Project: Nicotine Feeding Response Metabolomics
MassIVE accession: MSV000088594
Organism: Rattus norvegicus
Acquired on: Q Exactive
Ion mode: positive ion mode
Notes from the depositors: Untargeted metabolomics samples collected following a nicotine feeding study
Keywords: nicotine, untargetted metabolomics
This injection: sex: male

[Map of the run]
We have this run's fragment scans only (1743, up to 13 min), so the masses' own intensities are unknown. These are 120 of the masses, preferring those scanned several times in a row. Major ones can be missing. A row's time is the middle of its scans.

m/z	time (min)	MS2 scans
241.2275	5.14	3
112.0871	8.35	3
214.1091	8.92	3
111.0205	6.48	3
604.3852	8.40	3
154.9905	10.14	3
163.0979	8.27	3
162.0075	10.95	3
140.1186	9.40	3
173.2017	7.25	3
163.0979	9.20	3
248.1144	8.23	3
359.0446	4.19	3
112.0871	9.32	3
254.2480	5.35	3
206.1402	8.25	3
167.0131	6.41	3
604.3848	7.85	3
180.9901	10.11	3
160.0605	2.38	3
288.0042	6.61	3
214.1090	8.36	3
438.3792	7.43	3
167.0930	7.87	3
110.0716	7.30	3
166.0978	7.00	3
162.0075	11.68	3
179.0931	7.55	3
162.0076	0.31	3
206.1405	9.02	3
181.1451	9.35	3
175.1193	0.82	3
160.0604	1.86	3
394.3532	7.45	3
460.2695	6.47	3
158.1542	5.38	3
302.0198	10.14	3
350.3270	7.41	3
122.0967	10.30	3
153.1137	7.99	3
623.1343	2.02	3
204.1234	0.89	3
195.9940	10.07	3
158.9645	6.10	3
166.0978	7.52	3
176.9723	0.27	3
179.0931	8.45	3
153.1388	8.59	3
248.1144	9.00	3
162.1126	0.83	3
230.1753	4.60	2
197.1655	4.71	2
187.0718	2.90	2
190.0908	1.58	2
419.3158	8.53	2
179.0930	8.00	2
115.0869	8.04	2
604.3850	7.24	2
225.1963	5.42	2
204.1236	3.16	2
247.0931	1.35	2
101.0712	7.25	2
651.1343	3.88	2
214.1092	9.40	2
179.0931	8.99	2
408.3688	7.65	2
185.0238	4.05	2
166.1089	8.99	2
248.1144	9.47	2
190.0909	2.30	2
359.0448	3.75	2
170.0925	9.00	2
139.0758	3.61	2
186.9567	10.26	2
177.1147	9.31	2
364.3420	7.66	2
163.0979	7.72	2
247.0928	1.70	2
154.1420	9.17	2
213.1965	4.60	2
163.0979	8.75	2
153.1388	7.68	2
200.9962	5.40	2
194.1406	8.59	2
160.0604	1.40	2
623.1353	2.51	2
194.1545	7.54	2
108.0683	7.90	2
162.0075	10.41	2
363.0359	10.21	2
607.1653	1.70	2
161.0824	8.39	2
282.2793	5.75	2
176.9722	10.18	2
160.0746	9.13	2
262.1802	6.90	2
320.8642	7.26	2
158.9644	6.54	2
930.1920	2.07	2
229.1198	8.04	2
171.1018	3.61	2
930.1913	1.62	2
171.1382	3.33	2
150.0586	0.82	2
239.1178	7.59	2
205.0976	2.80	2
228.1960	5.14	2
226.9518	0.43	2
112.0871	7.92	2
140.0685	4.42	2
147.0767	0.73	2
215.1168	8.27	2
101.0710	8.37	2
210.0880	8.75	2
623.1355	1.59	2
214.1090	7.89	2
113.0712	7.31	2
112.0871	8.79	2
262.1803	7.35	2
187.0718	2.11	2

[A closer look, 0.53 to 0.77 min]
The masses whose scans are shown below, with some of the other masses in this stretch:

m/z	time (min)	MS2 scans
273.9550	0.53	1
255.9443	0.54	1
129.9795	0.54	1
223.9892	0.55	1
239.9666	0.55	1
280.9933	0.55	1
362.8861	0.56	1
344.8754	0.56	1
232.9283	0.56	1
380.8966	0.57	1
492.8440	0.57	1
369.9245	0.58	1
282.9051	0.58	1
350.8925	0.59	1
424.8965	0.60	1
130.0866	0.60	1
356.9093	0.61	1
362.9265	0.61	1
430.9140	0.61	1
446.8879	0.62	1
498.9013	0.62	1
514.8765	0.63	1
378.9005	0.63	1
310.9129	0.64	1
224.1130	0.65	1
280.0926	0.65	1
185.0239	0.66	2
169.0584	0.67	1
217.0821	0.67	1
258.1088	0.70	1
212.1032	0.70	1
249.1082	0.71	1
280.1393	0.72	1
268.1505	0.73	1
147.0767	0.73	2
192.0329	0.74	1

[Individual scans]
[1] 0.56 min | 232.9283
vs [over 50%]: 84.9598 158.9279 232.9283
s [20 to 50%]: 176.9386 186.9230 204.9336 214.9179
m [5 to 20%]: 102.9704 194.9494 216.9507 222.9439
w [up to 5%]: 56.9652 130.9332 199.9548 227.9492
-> Reads as inorganic or metal-containing ion.

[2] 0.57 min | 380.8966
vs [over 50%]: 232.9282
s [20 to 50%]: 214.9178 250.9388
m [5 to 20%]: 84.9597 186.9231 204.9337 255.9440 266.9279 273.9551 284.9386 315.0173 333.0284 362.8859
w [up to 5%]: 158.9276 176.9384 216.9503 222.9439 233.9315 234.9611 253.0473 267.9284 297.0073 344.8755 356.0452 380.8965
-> Reads as inorganic or metal-containing ion.

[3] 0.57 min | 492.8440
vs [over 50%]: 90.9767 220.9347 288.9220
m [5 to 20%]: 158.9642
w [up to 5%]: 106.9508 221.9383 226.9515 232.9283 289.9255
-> Reads as inorganic or metal-containing ion.

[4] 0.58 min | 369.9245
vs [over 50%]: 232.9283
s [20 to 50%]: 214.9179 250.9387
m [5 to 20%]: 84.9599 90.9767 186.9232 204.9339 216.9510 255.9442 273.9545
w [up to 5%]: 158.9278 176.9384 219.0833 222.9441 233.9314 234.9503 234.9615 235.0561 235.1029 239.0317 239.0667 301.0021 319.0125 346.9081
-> Reads as inorganic or metal-containing ion.

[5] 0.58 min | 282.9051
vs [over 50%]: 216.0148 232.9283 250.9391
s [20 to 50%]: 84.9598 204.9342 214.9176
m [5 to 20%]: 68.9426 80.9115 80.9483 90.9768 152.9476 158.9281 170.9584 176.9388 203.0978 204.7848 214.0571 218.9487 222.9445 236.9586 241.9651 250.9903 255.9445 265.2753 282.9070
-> Reads as inorganic or metal-containing ion.

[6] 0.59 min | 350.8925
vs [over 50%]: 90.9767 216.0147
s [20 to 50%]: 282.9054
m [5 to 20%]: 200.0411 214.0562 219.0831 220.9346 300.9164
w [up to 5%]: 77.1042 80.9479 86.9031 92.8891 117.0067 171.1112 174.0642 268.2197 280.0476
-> Reads as inorganic or metal-containing ion.

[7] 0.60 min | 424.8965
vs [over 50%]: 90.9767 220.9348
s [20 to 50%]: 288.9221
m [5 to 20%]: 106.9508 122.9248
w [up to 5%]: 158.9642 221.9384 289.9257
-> Reads as inorganic or metal-containing ion. A better scan would help confirm this.

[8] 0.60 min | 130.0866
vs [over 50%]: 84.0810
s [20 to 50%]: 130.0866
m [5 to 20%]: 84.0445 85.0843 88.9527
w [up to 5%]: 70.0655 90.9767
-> [M+H]+ of C6H11NO2; best candidate, uncertain: Pipecolic acid, O=C(O)C1CCCCN1. Likely class: Carboxylic acids and derivatives.
Ranked candidates for C6H11NO2 [M+H]+: Pipecolic acid, O=C(O)C1CCCCN1, p=68% | other, p=32%
Peak assignments: 130.0866 C6H12NO2+ precursor | 84.0810 C5H10N+ (CH2O2 lost) | 84.0445 C4H6NO+ (C2H6O lost)

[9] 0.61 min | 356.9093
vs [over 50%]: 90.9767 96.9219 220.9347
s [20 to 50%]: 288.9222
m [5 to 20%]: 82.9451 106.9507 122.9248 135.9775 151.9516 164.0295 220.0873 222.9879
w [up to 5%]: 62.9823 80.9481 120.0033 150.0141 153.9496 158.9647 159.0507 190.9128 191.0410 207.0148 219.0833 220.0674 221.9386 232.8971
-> Reads as inorganic or metal-containing ion.

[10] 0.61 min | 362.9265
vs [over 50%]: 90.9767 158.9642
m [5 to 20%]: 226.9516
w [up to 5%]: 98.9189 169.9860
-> Reads as salt cluster ion.

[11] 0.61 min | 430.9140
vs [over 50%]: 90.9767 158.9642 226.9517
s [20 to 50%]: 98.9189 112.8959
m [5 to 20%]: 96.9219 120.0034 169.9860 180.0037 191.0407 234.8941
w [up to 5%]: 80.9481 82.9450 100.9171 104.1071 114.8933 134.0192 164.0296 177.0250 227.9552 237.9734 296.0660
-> Reads as salt cluster ion.

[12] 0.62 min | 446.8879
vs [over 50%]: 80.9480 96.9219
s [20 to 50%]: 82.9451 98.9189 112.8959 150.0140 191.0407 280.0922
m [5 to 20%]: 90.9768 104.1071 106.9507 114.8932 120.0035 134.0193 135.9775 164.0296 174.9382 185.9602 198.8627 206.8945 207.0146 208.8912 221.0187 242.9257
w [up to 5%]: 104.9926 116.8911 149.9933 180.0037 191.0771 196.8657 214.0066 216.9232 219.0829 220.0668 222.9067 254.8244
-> Reads as inorganic or metal-containing ion.

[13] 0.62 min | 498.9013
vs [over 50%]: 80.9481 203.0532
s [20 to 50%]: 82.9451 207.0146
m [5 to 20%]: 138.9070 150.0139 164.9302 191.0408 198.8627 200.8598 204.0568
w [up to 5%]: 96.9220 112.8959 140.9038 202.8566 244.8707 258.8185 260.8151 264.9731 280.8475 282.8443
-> Reads as salt cluster ion.

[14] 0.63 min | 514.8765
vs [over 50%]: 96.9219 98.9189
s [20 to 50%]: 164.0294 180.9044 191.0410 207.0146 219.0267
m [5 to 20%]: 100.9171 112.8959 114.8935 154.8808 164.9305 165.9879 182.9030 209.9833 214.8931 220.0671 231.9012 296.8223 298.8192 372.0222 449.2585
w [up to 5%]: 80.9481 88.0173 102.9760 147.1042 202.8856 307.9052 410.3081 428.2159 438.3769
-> Reads as inorganic or metal-containing ion.

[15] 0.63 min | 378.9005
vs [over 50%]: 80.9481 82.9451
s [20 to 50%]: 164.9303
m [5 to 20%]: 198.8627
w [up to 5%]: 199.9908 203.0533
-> Reads as inorganic or metal-containing ion.

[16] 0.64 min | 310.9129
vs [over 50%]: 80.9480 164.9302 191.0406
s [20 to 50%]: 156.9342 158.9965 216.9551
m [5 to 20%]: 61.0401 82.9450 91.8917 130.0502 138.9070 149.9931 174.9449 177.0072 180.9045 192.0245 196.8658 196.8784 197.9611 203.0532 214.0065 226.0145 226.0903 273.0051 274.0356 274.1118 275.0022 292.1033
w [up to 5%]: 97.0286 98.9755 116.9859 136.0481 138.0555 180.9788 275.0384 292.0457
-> Reads as inorganic or metal-containing ion. A better scan would help confirm this.

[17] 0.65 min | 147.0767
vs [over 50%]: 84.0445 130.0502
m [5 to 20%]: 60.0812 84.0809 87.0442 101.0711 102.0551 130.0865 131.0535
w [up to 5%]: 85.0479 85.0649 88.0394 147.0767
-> Putatively Glutamine (C5H10N2O3, [M+H]+): N=C(O)CCC(N)C(=O)O.
Peak assignments: 147.0767 C5H11N2O3+ precursor | 130.0502 C5H8NO3+ (NH3 lost) | 102.0551 C4H8NO2+ (CH3NO lost) | 101.0711 C4H9N2O+ (CH2O2 lost) | 84.0445 C4H6NO+ (CH5NO2 lost)

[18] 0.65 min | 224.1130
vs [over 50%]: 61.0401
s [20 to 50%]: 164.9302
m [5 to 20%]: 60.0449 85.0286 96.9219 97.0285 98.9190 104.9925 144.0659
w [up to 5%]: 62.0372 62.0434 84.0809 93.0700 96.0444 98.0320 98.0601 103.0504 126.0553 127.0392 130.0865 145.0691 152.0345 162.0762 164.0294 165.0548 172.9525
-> Tentative composition C8H18NO6+. The call may need more than this one scan. Much of the strong signal is not assigned to this ion.

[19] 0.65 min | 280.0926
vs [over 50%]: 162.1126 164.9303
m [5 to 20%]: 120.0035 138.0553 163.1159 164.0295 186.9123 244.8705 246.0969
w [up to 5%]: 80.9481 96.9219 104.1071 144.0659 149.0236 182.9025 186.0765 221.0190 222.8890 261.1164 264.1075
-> Ion formula C8H20NNaO6P+; adduct and structure open. Another ion of the same compound would help confirm this. Much of the strong signal is not assigned to this ion.

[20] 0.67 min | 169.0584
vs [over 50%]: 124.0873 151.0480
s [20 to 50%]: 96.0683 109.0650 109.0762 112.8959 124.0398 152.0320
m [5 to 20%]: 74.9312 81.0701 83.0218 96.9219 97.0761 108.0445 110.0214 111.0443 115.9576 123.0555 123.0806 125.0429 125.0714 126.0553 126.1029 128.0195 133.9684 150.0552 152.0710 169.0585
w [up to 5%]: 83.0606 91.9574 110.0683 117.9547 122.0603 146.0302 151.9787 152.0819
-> Appears at about the same time as scan 17, and the two masses fit one molecule, C5H10N2O3, as [M+H]+ there and [M+Na]+ here. That would make the ion C5H10N2NaO3+.

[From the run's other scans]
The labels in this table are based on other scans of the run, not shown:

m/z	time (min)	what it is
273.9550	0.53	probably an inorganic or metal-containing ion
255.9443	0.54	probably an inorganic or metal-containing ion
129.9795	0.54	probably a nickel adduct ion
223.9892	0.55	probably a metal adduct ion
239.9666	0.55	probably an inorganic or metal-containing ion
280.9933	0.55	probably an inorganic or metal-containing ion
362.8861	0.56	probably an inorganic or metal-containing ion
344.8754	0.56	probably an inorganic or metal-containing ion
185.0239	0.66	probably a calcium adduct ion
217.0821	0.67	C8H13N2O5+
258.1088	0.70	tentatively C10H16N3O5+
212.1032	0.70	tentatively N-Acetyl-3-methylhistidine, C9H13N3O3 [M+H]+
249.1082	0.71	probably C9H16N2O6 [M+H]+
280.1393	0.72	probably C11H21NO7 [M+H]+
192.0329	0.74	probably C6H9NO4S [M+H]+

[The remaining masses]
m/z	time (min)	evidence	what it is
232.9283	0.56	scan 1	probably an inorganic or metal-containing ion
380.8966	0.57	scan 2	probably an inorganic or metal-containing ion
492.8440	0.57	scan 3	probably an inorganic or metal-containing ion
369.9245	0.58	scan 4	probably an inorganic or metal-containing ion
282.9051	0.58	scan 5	probably an inorganic or metal-containing ion
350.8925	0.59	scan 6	probably an inorganic or metal-containing ion
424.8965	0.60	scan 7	probably an inorganic or metal-containing ion
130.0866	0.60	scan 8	tentatively Pipecolic acid, C6H11NO2 [M+H]+
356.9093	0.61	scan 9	probably an inorganic or metal-containing ion
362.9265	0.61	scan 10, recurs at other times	probably a salt cluster ion (perhaps background, or a peak's tail)
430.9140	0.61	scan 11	probably a salt cluster ion
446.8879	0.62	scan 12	probably an inorganic or metal-containing ion
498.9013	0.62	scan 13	probably a salt cluster ion
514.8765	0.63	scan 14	probably an inorganic or metal-containing ion
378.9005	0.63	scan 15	probably an inorganic or metal-containing ion
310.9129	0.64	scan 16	probably an inorganic or metal-containing ion
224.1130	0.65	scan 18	tentatively C8H18NO6+ (the spectrum may be mixed)
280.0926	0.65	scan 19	probably C8H20NNaO6P+ (the spectrum may be mixed)
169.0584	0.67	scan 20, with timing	probably [M+Na]+ of the molecule that gives 147.0767 (putatively Glutamine)
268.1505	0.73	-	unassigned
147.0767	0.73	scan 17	putatively Glutamine, C5H10N2O3 [M+H]+

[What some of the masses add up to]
- At 0.73 min, 2 masses probably come from one molecule, putatively Glutamine (C5H10N2O3): 147.0767 [M+H]+ and 169.0584 [M+Na]+.